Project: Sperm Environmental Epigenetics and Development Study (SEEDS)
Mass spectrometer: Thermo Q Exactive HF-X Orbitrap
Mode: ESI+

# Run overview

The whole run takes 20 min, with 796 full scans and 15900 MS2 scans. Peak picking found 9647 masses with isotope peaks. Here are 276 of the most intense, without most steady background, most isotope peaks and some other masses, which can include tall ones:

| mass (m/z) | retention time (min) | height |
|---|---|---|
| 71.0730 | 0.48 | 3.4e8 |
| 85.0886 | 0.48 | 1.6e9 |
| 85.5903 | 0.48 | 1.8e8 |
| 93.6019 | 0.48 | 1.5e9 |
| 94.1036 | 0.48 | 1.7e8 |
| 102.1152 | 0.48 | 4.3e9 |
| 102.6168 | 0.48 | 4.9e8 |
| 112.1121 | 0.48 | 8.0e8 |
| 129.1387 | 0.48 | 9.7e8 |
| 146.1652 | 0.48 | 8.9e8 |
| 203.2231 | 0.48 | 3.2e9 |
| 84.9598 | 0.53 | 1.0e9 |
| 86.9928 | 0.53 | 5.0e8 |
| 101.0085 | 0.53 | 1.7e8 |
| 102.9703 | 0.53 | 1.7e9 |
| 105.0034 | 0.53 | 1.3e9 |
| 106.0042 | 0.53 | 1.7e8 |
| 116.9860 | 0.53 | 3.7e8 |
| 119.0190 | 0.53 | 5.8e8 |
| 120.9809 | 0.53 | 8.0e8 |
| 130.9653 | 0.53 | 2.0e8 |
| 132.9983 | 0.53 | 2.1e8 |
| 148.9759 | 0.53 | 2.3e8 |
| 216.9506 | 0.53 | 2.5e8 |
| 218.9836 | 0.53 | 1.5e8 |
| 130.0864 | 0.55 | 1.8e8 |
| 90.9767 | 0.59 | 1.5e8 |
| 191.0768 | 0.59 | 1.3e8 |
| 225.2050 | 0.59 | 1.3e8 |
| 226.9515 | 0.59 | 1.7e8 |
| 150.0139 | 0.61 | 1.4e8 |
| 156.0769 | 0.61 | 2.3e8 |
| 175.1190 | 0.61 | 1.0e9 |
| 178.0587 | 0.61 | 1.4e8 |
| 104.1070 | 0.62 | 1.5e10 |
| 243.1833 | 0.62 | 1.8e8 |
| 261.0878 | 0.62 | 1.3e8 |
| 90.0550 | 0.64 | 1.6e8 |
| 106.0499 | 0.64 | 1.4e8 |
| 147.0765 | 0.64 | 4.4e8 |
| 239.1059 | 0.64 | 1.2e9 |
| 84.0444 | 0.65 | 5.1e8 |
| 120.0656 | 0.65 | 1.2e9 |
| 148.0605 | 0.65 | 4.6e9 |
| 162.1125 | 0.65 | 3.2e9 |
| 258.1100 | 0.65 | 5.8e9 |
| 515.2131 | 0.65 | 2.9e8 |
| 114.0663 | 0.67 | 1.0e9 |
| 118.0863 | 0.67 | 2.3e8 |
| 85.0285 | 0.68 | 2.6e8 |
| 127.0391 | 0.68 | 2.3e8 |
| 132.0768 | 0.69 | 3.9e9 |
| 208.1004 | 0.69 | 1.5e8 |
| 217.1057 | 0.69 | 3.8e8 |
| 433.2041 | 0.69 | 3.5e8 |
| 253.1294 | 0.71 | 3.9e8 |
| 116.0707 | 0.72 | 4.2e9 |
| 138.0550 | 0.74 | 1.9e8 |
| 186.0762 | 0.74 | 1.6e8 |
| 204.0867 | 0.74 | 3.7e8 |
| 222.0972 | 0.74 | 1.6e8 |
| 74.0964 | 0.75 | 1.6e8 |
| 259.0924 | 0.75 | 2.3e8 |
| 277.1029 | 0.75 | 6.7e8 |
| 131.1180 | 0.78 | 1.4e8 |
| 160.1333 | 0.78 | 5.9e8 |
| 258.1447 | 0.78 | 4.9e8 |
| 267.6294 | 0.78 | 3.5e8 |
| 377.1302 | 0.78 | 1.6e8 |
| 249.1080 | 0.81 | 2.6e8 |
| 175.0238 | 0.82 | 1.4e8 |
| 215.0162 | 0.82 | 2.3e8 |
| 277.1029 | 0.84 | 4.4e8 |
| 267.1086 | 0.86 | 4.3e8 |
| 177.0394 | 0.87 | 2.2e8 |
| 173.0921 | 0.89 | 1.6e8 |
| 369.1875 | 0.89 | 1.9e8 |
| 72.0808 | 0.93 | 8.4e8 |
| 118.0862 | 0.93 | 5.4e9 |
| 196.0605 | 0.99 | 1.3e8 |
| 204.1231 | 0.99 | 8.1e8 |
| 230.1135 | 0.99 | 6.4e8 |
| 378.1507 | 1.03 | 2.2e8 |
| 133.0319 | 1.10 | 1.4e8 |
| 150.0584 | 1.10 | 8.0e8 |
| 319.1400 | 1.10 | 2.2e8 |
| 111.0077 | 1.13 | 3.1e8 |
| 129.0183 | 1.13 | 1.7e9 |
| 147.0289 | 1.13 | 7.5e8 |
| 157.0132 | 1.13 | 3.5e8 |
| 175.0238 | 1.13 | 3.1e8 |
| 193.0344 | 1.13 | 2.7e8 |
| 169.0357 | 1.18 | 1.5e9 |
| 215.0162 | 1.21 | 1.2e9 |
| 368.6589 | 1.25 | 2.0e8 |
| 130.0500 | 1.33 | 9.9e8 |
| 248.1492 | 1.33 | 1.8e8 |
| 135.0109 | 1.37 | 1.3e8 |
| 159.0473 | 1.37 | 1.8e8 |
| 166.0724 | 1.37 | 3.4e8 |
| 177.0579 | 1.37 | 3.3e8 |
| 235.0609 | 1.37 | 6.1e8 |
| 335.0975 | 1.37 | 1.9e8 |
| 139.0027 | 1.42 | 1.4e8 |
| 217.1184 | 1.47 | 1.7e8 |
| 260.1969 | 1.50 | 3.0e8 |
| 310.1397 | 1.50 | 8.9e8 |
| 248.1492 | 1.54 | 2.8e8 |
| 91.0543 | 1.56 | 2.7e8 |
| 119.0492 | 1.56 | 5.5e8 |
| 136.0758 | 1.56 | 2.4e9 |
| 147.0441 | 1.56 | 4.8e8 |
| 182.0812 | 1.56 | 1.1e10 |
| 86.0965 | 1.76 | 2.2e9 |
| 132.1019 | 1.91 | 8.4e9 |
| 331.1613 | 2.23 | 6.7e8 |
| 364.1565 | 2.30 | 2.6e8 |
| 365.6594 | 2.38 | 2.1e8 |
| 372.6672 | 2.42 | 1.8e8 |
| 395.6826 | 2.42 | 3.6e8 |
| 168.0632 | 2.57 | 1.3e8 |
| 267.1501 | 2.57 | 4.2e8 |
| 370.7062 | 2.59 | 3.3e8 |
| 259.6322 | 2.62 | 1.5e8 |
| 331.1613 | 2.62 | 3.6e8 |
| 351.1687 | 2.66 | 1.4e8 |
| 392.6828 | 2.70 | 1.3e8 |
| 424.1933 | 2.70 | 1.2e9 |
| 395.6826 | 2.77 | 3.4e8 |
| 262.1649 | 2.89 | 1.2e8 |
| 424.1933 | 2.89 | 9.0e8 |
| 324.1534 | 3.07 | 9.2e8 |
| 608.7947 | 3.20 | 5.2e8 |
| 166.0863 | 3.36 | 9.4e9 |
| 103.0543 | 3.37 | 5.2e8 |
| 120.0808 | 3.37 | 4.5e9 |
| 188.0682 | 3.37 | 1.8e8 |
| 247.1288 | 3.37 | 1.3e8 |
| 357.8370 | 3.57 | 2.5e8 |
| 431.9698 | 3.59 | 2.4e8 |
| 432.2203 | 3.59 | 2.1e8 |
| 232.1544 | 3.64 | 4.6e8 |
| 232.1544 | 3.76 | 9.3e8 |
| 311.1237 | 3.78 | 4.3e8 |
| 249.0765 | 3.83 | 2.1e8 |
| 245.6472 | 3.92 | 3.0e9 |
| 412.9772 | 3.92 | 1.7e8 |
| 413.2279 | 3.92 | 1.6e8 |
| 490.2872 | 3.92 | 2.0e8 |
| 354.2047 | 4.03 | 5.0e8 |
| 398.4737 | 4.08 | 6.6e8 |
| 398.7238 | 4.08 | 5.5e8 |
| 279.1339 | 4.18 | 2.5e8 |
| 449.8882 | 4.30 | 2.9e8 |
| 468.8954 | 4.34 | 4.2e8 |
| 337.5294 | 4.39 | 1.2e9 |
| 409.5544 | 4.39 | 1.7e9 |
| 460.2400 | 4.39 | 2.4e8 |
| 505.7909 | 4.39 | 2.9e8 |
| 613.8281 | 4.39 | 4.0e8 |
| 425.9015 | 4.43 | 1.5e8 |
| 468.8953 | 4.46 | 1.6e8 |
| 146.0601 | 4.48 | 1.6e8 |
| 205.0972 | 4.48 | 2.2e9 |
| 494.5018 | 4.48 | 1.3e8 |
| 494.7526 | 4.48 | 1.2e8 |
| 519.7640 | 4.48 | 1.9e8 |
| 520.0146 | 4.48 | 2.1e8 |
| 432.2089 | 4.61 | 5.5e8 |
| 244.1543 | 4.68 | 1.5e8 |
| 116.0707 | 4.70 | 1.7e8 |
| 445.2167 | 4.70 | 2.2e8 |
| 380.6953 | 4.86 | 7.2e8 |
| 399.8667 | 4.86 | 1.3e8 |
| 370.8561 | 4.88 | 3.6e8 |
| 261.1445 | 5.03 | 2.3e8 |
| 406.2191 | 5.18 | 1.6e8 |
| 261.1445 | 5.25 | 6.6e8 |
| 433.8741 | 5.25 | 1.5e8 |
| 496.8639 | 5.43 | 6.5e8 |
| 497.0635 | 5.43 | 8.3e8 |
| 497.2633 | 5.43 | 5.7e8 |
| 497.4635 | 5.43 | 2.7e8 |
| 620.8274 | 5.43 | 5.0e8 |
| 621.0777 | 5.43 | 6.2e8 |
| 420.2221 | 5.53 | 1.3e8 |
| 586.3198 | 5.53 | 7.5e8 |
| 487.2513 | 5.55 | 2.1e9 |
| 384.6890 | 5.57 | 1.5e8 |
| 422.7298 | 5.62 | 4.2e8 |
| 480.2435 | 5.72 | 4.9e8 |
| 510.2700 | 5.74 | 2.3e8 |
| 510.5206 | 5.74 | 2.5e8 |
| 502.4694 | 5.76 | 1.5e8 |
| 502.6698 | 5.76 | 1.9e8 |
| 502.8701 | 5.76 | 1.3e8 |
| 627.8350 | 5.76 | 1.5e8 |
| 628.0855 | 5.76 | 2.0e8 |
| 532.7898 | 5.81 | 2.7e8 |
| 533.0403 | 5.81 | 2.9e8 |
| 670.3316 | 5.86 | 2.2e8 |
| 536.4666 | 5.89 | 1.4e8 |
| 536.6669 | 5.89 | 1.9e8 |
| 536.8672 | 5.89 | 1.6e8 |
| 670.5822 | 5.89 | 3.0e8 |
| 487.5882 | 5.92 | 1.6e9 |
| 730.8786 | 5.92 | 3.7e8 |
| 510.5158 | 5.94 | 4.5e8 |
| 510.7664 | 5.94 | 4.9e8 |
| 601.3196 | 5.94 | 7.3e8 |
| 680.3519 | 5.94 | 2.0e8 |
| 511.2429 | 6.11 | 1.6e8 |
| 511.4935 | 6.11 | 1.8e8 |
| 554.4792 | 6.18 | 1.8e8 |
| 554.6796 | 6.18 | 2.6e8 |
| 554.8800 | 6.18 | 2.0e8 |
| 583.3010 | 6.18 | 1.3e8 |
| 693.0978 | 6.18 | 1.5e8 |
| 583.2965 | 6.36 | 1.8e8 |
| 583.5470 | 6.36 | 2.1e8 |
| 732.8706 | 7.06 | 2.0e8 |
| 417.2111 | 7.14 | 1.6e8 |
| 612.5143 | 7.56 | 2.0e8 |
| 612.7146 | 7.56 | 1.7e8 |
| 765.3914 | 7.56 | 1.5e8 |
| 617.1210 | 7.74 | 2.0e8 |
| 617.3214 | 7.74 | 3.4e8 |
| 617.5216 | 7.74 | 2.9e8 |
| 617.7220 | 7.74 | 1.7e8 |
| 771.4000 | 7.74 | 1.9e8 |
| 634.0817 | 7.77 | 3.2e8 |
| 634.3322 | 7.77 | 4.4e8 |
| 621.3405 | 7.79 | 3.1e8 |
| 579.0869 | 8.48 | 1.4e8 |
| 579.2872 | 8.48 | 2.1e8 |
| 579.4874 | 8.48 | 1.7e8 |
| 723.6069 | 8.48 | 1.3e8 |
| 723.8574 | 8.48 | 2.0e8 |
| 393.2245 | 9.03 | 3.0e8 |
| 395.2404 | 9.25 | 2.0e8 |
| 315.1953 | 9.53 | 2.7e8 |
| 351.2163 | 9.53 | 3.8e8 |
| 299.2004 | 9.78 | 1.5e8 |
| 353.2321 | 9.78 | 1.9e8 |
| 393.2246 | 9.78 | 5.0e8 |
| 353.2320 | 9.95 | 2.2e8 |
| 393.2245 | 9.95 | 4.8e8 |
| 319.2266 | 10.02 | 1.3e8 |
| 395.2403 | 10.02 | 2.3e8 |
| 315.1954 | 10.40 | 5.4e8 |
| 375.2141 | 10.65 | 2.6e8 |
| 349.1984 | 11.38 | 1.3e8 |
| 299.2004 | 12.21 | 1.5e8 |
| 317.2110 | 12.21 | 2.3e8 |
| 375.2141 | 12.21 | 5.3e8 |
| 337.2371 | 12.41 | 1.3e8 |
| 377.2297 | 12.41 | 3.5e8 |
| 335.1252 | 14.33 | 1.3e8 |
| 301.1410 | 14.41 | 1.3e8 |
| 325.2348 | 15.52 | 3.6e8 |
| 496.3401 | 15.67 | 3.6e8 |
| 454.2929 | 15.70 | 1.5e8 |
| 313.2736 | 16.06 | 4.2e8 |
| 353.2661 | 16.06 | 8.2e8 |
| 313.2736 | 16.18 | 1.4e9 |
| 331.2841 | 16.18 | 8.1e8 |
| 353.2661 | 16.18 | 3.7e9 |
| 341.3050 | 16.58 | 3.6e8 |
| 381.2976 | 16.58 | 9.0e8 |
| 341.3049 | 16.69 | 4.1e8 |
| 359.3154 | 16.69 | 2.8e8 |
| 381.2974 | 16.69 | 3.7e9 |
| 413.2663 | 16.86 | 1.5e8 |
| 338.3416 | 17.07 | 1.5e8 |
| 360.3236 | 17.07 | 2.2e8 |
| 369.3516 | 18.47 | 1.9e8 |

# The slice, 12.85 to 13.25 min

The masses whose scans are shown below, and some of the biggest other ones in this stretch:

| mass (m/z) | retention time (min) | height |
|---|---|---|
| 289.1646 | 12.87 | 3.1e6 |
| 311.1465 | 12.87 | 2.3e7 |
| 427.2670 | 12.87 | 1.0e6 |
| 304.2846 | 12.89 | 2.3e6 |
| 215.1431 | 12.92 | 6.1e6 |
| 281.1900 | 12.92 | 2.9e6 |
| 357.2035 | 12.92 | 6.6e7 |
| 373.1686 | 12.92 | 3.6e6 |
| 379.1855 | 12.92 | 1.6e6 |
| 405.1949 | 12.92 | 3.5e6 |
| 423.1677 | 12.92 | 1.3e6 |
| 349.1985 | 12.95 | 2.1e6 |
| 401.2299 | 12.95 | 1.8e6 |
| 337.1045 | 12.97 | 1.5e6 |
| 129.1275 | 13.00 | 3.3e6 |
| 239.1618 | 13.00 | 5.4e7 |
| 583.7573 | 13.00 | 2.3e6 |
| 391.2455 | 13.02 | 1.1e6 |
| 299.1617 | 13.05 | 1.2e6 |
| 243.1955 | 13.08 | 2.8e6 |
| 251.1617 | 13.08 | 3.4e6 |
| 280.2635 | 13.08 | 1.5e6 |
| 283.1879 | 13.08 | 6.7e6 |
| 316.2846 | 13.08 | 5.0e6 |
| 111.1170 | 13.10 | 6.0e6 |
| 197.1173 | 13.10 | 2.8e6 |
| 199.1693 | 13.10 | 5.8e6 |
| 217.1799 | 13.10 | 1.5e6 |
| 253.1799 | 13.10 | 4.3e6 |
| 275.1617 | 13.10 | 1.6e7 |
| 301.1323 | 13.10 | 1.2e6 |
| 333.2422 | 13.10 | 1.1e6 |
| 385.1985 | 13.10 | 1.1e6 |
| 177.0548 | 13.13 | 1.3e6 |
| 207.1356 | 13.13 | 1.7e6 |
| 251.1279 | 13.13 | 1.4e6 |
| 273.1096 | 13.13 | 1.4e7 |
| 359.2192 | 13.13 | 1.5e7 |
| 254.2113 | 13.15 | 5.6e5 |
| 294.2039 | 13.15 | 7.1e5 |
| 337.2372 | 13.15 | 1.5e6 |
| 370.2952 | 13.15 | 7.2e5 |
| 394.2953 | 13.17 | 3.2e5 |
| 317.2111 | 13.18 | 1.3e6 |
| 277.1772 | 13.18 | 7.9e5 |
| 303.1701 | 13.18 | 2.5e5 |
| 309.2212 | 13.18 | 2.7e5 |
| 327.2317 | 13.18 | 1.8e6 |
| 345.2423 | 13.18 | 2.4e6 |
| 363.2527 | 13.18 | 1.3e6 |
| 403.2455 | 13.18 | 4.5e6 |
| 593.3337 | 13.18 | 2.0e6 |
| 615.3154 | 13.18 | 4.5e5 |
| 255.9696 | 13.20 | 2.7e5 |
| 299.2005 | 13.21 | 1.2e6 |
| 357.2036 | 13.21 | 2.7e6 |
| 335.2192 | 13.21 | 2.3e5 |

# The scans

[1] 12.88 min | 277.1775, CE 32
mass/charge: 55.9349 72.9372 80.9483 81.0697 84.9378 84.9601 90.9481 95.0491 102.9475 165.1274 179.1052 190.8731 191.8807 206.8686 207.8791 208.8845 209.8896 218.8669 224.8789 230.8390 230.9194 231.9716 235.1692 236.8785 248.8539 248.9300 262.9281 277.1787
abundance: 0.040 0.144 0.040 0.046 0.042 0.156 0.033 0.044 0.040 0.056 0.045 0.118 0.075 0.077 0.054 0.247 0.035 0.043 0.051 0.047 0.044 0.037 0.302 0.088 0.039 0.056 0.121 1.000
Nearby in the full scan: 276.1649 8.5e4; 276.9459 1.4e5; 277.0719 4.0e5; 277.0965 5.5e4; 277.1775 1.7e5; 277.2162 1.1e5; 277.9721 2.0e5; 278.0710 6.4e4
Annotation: Likely inorganic or metal-containing ion. The spectrum may be mixed.

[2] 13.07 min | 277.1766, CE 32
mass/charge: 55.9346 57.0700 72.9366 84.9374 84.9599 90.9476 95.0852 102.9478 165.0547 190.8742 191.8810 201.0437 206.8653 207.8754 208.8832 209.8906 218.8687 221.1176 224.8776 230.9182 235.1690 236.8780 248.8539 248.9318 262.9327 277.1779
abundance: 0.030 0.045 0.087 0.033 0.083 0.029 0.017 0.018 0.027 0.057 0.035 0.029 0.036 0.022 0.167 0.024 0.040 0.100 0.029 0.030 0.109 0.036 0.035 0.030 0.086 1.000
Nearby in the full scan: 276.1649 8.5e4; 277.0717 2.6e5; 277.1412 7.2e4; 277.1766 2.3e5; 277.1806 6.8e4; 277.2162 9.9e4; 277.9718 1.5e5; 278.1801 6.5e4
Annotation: Likely inorganic or metal-containing ion. The spectrum may be mixed.

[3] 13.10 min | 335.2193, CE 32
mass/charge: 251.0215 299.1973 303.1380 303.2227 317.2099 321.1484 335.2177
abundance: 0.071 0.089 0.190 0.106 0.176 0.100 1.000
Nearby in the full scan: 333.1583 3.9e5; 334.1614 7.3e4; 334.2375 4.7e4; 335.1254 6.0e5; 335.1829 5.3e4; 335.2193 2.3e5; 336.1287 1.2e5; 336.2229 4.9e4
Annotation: The ion is C18H32NaO4+. This ion alone may not settle the call. The spectrum may be mixed.

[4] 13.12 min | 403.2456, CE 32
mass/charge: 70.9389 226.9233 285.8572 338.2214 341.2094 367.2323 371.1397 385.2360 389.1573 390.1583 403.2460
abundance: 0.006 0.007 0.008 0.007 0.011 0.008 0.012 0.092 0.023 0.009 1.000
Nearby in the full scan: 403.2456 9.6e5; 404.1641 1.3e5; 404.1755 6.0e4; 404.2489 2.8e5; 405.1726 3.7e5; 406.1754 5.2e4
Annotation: Ion C22H36NaO5+, likely [M+Na]+ of C22H36O5; structure open.
Peaks: 403.2460 = C22H36NaO5+ precursor; 385.2360 = C22H34NaO4+ (loss of H2O); 341.2094 = C20H30NaO3+ (loss of C2H6O2)

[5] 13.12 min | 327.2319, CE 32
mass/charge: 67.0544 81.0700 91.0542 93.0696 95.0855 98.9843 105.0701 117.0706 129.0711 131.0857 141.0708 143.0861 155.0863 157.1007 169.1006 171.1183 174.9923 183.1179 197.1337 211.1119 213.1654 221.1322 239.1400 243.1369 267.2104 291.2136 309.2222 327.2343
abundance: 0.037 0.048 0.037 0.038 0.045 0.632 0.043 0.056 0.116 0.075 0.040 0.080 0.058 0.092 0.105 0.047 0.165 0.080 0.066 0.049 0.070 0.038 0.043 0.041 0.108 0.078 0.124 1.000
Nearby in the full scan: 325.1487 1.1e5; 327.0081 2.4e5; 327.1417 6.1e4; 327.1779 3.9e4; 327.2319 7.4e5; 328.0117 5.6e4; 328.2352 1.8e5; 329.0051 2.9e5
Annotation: Losses from the precursor: H2O to 309.2222, C2H4O2 to 267.2104. Fragments with one fitting formula: 157.1007 C12H13+, 143.0861 C11H11+, 131.0857 C10H11+, 117.0706 C9H9+, 105.0701 C8H9+, 95.0855 C7H11+, 93.0696 C7H9+, 91.0542 C7H7+, 81.0700 C6H9+, 67.0544 C5H7+.

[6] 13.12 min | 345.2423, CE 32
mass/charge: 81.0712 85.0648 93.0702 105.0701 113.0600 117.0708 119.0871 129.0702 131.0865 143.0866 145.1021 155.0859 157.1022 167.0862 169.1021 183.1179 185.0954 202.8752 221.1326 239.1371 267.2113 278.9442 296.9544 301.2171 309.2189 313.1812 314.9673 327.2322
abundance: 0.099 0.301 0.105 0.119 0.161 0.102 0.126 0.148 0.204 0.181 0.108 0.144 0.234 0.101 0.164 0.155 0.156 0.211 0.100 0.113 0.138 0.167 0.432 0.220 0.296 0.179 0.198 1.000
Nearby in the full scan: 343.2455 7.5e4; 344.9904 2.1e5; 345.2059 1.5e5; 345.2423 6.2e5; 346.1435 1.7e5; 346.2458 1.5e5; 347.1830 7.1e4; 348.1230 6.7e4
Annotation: Losses from the precursor: H2O to 327.2322. Fragments with one fitting formula: 155.0859 C12H11+, 129.0702 C10H9+, 113.0600 C6H9O2+, 105.0701 C8H9+, 93.0702 C7H9+, 85.0648 C5H9O+.

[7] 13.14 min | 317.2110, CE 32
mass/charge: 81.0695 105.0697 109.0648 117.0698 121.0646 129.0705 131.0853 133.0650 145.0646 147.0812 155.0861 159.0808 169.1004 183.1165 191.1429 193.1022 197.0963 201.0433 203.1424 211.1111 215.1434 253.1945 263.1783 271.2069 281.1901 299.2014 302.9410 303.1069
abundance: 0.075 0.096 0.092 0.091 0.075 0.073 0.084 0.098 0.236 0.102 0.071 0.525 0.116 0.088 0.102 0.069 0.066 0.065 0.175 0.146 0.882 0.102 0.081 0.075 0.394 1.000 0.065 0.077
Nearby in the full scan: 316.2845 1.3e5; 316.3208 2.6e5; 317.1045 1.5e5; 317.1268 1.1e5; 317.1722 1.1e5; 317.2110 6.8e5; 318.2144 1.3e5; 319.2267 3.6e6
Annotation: The ion is C20H29O3+.
Peaks: 299.2014 = C20H27O2+ (loss of H2O); 281.1901 = C20H25O+ (loss of 2 H2O); 271.2069 = C19H27O+ (loss of CH2O2); 253.1945 = C19H25+ (loss of CH2O2 + H2O); 215.1434 = C15H19O+; 203.1424 = C14H19O+; 191.1429 = C13H19O+; 183.1165 = C14H15+; 169.1004 = C13H13+; 159.0808 = C11H11O+; 155.0861 = C12H11+; 147.0812 = C10H11O+; 145.0646 = C10H9O+; 133.0650 = C9H9O+; 131.0853 = C10H11+; 129.0705 = C10H9+; 121.0646 = C8H9O+; 117.0698 = C9H9+; 109.0648 = C7H9O+; 105.0697 = C8H9+; 81.0695 = C6H9+

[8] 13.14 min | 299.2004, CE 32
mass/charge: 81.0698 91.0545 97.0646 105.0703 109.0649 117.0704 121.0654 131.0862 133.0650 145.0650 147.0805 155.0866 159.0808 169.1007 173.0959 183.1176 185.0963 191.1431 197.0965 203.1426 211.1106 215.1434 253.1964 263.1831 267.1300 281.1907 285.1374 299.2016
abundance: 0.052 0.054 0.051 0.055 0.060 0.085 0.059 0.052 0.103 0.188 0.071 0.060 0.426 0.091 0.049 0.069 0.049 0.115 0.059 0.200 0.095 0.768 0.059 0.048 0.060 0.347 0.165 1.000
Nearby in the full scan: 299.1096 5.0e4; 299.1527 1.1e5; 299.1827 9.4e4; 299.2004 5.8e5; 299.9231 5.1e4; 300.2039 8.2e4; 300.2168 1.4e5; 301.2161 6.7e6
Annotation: The ion is C20H27O2+.
Peaks: 299.2016 = C20H27O2+ precursor; 281.1907 = C20H25O+ (loss of H2O); 215.1434 = C15H19O+ (loss of C5H8O); 203.1426 = C14H19O+ (loss of C6H8O); 197.0965 = C14H13O+; 191.1431 = C13H19O+; 185.0963 = C13H13O+; 183.1176 = C14H15+; 173.0959 = C12H13O+; 169.1007 = C13H13+; 159.0808 = C11H11O+; 155.0866 = C12H11+; 147.0805 = C10H11O+; 145.0650 = C10H9O+; 133.0650 = C9H9O+; 131.0862 = C10H11+; 121.0654 = C8H9O+; 117.0704 = C9H9+; 109.0649 = C7H9O+; 105.0703 = C8H9+; 97.0646 = C6H9O+; 91.0545 = C7H7+; 81.0698 = C6H9+

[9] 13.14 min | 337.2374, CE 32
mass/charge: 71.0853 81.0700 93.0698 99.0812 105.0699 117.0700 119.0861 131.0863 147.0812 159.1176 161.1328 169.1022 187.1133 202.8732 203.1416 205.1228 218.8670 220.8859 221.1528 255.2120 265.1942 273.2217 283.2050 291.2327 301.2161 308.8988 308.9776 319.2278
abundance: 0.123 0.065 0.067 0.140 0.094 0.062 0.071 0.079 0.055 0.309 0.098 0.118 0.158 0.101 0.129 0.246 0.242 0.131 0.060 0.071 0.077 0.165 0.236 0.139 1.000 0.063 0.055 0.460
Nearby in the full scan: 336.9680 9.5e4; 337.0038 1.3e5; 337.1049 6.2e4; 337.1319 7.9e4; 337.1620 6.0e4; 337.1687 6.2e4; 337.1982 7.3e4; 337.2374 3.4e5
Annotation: Ion C20H33O4+, likely [M+H]+ of C20H32O4; structure open. The spectrum may be mixed.
Peaks: 319.2278 = C20H31O3+ (loss of H2O); 301.2161 = C20H29O2+ (loss of 2 H2O); 291.2327 = C19H31O2+ (loss of CH2O2); 283.2050 = C20H27O+ (loss of 3 H2O); 273.2217 = C19H29O+ (loss of CH2O2 + H2O); 221.1528 = C14H21O2+; 205.1228 = C13H17O2+; 169.1022 = C13H13+; 161.1328 = C12H17+; 159.1176 = C12H15+; 147.0812 = C10H11O+; 131.0863 = C10H11+; 119.0861 = C9H11+; 117.0700 = C9H9+; 105.0699 = C8H9+; 99.0812 = C6H11O+; 93.0698 = C7H9+; 81.0700 = C6H9+; 71.0853 = C5H11+
Candidates for C20H32O4 [M+H]+, with the chance of each: PGB1, CCCCCC(O)C=CC1=C(CCCCCCC(=O)O)C(=O)CC1 (49%); not listed (51%)

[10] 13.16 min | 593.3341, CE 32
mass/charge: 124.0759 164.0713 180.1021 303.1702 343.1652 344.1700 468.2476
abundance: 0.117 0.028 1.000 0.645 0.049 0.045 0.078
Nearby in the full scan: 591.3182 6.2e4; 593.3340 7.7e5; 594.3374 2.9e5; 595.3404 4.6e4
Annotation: Likely Urobilinogen, CCC1=C(C)C(Cc2[nH]c(Cc3[nH]c(CC4NC(=O)C(C)=C4CC)c(C)c3CCC(=O)O)c(CCC(=O)O)c2C)NC1=O (C33H44N4O6, [M+H]+).
Peaks: 343.1652 = C19H23N2O4+; 303.1702 = C17H23N2O3+; 180.1021 = C10H14NO2+; 124.0759 = C7H10NO+
Candidates for C33H44N4O6 [M+H]+, with the chance of each: Urobilinogen, CCC1=C(C)C(Cc2[nH]c(Cc3[nH]c(CC4NC(=O)C(C)=C4CC)c(C)c3CCC(=O)O)c(CCC(=O)O)c2C)NC1=O (71%); CCC1=C(C)C(Cc2[nH]c(Cc3[nH]c(CC4NC(=O)C(CC)=C4C)c(C)c3CCC(=O)O)c(CCC(=O)O)c2C)NC1=O (6%); not listed (23%)

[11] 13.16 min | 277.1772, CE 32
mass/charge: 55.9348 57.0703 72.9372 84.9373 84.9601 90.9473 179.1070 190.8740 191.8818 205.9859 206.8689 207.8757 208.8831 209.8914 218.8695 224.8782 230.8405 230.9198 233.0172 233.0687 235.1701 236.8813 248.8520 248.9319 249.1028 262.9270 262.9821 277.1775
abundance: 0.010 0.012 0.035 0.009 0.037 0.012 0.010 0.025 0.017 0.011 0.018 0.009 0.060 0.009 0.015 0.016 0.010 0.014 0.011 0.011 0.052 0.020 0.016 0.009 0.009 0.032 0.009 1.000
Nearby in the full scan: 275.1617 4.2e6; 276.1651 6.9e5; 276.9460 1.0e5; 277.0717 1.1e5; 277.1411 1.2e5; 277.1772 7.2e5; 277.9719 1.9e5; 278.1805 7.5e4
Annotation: Likely inorganic or metal-containing ion.

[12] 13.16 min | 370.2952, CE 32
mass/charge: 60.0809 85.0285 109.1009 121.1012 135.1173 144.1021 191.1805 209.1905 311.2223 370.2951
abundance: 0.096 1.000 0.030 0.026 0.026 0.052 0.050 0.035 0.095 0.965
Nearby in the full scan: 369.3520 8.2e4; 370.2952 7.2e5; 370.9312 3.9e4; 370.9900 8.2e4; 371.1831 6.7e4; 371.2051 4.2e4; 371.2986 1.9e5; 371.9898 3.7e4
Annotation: Ion C21H40NO4+, likely [M]+ of C21H40NO4; structure open.
Peaks: 370.2951 = C21H40NO4+ precursor; 311.2223 = C18H31O4+ (loss of C3H9N); 191.1805 = C14H23+; 144.1021 = C7H14NO2+; 85.0285 = C4H5O2+; 60.0809 = C3H10N+

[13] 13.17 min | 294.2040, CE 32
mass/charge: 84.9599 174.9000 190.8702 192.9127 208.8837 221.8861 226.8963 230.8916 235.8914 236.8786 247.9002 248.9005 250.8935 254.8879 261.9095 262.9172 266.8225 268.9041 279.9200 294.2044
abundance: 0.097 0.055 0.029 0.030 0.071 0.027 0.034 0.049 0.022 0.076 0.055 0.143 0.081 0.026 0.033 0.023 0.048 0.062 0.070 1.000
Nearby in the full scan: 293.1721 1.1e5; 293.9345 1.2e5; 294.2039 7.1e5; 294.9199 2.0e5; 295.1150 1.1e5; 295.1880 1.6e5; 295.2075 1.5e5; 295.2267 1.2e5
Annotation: Likely inorganic or metal-containing ion.

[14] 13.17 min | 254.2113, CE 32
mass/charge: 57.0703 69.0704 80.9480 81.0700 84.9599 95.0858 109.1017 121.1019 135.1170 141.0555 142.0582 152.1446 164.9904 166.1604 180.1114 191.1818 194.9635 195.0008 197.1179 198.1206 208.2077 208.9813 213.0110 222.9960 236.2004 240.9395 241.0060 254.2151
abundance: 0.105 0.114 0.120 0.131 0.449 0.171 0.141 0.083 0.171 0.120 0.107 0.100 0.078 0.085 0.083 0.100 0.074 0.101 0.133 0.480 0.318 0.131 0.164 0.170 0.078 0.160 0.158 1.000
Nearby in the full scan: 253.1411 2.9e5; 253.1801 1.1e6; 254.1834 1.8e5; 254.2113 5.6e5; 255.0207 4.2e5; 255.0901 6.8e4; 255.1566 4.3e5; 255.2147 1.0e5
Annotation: Losses from the precursor: H2O to 236.2004. Fragments with one fitting formula: 135.1170 C10H15+, 109.1017 C8H13+, 95.0858 C7H11+, 81.0700 C6H9+, 69.0704 C5H9+, 57.0703 C4H9+.

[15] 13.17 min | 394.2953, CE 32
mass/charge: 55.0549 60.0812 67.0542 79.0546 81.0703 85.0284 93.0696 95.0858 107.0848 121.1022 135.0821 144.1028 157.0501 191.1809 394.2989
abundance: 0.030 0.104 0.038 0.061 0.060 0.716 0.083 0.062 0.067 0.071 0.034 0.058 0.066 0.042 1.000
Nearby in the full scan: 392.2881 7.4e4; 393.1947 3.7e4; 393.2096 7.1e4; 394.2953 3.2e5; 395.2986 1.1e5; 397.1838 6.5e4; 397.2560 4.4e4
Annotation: Tentative: CAR 16:3 (C23H40NO4, [M]+).
Peaks: 394.2989 = C23H40NO4+ precursor; 121.1022 = C9H13+; 107.0848 = C8H11+; 95.0858 = C7H11+; 93.0696 = C7H9+; 85.0284 = C4H5O2+; 79.0546 = C6H7+

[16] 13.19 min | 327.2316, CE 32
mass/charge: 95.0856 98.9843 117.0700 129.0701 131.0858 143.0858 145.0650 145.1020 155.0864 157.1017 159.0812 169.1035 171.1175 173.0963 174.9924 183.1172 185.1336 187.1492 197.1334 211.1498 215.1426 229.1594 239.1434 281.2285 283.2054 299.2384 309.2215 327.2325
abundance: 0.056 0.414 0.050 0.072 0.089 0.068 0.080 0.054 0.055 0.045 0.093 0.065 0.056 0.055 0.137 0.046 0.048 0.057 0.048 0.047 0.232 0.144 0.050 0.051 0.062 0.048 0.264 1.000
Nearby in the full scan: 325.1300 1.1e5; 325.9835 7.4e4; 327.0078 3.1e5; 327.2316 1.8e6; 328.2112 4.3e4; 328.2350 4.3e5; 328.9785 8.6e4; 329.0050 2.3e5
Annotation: The ion is C22H31O2+.
Peaks: 327.2325 = C22H31O2+ precursor; 309.2215 = C22H29O+ (loss of H2O); 283.2054 = C20H27O+ (loss of C2H4O); 239.1434 = C17H19O+ (loss of C5H12O); 229.1594 = C16H21O+ (loss of C6H10O); 215.1426 = C15H19O+; 197.1334 = C15H17+; 187.1492 = C14H19+; 185.1336 = C14H17+; 183.1172 = C14H15+; 173.0963 = C12H13O+; 171.1175 = C13H15+; 159.0812 = C11H11O+; 157.1017 = C12H13+; 155.0864 = C12H11+; 145.1020 = C11H13+; 145.0650 = C10H9O+; 143.0858 = C11H11+; 131.0858 = C10H11+; 129.0701 = C10H9+; 117.0700 = C9H9+; 95.0856 = C7H11+
Candidates for C22H32O3 [M+H-H2O]+, with the chance of each: 1a,1b-dihomo-15-deoxy-delta-12,14-pgj2, CCCCCC=CC=C1C(=O)C=CC1CC=CCCCCCC(=O)O (11%); CCCCCC=CC=C1C=CC(=O)C1CC=CCCCCCC(=O)O (in silico) (3%); not listed (86%)

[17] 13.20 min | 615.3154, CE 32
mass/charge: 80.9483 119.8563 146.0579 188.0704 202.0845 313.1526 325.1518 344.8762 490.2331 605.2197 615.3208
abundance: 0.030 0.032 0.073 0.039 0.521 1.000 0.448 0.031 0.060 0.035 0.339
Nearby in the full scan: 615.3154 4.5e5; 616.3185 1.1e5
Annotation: Comes out with scan 10, and the two masses fit one molecule, C33H44N4O6, as [M+H]+ there and [M+Na]+ here. Likely Urobilinogen, CCC1=C(C)C(Cc2[nH]c(Cc3[nH]c(CC4NC(=O)C(C)=C4CC)c(C)c3CCC(=O)O)c(CCC(=O)O)c2C)NC1=O (C33H44N4O6, [M+Na]+).
Peaks: 615.3208 = C33H44N4NaO6+ precursor; 313.1526 = C16H22N2NaO3+; 202.0845 = C10H13NNaO2+; 146.0579 = C7H9NNaO+
Candidates for C33H44N4O6 [M+Na]+, with the chance of each: Urobilinogen, CCC1=C(C)C(Cc2[nH]c(Cc3[nH]c(CC4NC(=O)C(C)=C4CC)c(C)c3CCC(=O)O)c(CCC(=O)O)c2C)NC1=O (74%); CCC1=C(C)C(Cc2[nH]c(Cc3[nH]c(CC4NC(=O)C(CC)=C4C)c(C)c3CCC(=O)O)c(CCC(=O)O)c2C)NC1=O (8%); not listed (18%)

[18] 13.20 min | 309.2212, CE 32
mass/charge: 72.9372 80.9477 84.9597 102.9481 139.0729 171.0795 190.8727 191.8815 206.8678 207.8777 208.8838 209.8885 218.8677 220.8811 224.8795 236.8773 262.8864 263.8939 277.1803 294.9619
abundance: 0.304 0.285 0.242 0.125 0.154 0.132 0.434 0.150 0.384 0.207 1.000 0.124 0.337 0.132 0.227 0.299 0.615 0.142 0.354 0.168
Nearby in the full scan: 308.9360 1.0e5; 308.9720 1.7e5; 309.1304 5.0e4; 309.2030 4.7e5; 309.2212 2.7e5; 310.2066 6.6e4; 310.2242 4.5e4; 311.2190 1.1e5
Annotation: Appears at about the same time as scan 16, which has this ion among its fragments, so it may be a piece broken off in the ion source. Going by this scan only: The ion is C22H29O+. This ion alone may not settle the call. The spectrum may be mixed.

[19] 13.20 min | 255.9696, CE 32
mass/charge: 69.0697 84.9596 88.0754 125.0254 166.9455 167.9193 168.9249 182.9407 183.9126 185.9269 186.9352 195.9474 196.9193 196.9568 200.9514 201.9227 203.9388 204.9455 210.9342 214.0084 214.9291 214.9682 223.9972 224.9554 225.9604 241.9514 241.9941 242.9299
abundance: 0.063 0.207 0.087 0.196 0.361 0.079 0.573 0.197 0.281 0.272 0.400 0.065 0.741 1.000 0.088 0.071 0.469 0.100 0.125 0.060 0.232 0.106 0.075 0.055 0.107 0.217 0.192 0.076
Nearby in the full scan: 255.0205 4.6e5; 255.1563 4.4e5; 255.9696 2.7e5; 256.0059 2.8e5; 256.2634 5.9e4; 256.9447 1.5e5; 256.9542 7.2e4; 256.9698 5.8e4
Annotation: Likely inorganic or metal-containing ion. The spectrum may be mixed.

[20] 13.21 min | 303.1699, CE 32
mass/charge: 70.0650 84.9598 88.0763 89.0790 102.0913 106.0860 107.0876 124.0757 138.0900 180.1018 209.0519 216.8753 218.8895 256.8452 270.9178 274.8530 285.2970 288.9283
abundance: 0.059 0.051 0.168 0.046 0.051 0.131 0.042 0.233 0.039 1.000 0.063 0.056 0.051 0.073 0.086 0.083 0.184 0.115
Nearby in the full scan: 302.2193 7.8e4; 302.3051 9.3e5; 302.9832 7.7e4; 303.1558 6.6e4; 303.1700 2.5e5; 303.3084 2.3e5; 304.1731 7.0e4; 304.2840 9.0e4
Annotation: Appears at about the same time as scan 10, which has this ion among its fragments, so it may be a piece broken off in the ion source. From this scan alone: Best ion formula, uncertain: C17H23N2O3+. The spectrum may be mixed.
Peaks: 180.1018 = C10H14NO2+; 124.0757 = C7H10NO+; 106.0860 = C4H12NO2+; 102.0913 = C5H12NO+; 88.0763 = C4H10NO+; 70.0650 = C4H8N+

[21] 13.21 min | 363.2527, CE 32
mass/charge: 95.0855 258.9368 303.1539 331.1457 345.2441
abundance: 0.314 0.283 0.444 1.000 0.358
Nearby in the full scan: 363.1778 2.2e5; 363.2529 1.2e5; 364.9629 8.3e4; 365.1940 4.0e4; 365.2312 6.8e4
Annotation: Best ion formula, uncertain: C22H35O4+. The spectrum may be mixed.

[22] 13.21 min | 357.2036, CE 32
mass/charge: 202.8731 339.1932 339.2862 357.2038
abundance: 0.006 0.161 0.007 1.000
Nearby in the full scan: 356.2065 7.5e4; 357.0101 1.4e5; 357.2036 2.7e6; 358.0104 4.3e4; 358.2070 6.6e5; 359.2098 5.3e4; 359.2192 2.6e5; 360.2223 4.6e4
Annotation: Best ion formula, uncertain: C20H30NaO4+. A better scan would help confirm this.
Peaks: 357.2038 = C20H30NaO4+ precursor; 339.1932 = C20H28NaO3+ (loss of H2O)

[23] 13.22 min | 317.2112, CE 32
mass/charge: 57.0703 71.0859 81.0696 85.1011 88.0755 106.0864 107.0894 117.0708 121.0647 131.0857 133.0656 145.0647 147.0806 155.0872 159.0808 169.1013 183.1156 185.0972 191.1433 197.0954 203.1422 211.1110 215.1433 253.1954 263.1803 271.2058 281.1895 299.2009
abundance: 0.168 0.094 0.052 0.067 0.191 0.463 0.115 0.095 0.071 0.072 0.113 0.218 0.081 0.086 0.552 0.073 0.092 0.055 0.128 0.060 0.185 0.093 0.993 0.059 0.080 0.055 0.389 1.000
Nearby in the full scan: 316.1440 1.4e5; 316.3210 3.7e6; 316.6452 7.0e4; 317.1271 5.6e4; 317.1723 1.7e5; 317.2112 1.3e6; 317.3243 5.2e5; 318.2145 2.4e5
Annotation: The ion is C20H29O3+.
Peaks: 299.2009 = C20H27O2+ (loss of H2O); 281.1895 = C20H25O+ (loss of 2 H2O); 271.2058 = C19H27O+ (loss of CH2O2); 263.1803 = C20H23+ (loss of 3 H2O); 253.1954 = C19H25+ (loss of CH2O2 + H2O); 215.1433 = C15H19O+; 203.1422 = C14H19O+; 191.1433 = C13H19O+; 185.0972 = C13H13O+; 169.1013 = C13H13+; 159.0808 = C11H11O+; 147.0806 = C10H11O+; 145.0647 = C10H9O+; 133.0656 = C9H9O+; 131.0857 = C10H11+; 121.0647 = C8H9O+; 117.0708 = C9H9+; 85.1011 = C6H13+; 81.0696 = C6H9+; 71.0859 = C5H11+; 57.0703 = C4H9+
Candidates, with the chance of each: 15-deoxy-PGJ2, CCCCCC=CC=C1C(=O)C=CC1CC=CCCCC(=O)O as [M+H]+ (27%); delta-12-PGJ2 (LMFA03010020), CCCCCC(O)CC=C1C(=O)C=CC1CC=CCCCC(=O)O as [M+H-H2O]+ (11%); Prostaglandin E2, CCCCCC(O)C=CC1C(O)CC(=O)C1CC=CCCCC(=O)O as [M+H-2H2O]+ (9%); 15-deoxy-Delta(12,14)-prostaglandin A2, CCCCCC=CC=C1C=CC(=O)C1CC=CCCCC(=O)O as [M+H]+ (7%); not listed (46%)

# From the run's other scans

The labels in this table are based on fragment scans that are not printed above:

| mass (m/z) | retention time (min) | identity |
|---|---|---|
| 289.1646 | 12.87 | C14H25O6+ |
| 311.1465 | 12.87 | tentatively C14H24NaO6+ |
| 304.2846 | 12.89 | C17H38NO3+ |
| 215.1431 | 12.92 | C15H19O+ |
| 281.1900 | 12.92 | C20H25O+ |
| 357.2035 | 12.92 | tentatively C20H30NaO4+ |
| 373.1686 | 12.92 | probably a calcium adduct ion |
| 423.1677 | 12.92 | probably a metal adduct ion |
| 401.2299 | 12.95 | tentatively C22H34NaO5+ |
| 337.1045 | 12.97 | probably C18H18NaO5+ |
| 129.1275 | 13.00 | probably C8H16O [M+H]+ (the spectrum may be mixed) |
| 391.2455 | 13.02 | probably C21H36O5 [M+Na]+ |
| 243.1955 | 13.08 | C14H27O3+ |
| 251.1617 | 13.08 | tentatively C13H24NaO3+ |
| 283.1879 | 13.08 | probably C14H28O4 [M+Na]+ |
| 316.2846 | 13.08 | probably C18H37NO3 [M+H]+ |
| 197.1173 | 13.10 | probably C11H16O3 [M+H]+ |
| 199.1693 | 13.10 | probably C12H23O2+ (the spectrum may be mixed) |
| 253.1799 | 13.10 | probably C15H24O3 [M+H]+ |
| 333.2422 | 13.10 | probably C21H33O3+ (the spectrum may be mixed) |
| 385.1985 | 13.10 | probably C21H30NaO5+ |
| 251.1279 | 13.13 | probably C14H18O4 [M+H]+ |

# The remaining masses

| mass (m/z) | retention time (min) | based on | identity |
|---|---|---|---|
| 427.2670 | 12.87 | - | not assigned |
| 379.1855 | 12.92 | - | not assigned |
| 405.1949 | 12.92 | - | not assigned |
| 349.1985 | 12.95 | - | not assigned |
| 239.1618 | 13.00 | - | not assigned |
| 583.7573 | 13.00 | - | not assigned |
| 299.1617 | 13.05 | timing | probably [M+K]+ of the molecule that gives 283.1879 (C14H28O4) |
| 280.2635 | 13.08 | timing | probably [M+H-2H2O]+ of the molecule that gives 316.2846 (C18H37NO3) |
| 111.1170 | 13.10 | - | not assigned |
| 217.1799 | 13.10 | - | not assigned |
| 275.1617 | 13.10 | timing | probably [M+Na]+ of the molecule that gives 253.1799 (C15H24O3) |
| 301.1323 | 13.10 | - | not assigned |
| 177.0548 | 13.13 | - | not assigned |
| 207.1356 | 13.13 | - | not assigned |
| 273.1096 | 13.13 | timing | probably [M+Na]+ of the molecule that gives 251.1279 (C14H18O4) |
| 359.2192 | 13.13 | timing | probably [M+Na]+ of the molecule that gives 337.2372 (C20H32O4) |
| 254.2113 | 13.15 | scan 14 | not assigned |
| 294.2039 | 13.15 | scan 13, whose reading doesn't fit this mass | not assigned |
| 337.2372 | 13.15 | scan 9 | probably C20H32O4 [M+H]+ (the spectrum may be mixed) |
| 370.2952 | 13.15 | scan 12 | probably C21H40NO4 [M]+ |
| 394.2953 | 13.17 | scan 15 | tentatively CAR 16:3 or an isomer, C23H40NO4 [M]+ |
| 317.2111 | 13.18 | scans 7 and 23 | C20H29O3+ |
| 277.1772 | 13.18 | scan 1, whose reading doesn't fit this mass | not assigned |
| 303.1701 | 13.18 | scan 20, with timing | C17H23N2O3+, probably an in-source fragment of the molecule that gives 593.3337 (likely Urobilinogen) |
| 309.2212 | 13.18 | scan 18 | probably C22H29O+ (the spectrum may be mixed) |
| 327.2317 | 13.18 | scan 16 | C22H31O2+ |
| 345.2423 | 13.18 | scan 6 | not assigned |
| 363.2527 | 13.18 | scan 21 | tentatively C22H35O4+ (the spectrum may be mixed) |
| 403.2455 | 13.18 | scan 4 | probably C22H36O5 [M+Na]+ |
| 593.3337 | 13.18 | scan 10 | likely Urobilinogen, C33H44N4O6 [M+H]+ |
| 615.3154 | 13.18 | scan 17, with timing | probably [M+Na]+ of the molecule that gives 593.3337 (likely Urobilinogen) |
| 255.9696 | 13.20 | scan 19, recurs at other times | probably an inorganic or metal-containing ion (perhaps background, or a peak's tail) |
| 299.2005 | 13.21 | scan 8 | C20H27O2+ |
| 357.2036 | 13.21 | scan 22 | tentatively C20H30NaO4+ |
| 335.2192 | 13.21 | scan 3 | probably C18H32NaO4+ (the spectrum may be mixed) |

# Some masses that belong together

- At 13.08 min, 2 masses probably come from one molecule, C14H28O4: 283.1879 [M+Na]+ and 299.1617 [M+K]+.
- At 13.08 min, 2 masses probably come from one molecule, C18H37NO3: 316.2846 [M+H]+ and 280.2635 [M+H-2H2O]+.
- At 13.10 min, 2 masses probably come from one molecule, C15H24O3: 253.1799 [M+H]+ and 275.1617 [M+Na]+.
- At 13.13 min, 2 masses probably come from one molecule, C14H18O4: 251.1279 [M+H]+ and 273.1096 [M+Na]+.
- At 13.15 min, 2 masses probably come from one molecule, C20H32O4: 337.2372 [M+H]+ and 359.2192 [M+Na]+.
- At 13.18 min, 3 masses probably come from one molecule, likely Urobilinogen (C33H44N4O6): 593.3337 [M+H]+, 615.3154 [M+Na]+ and 303.1701 fragment.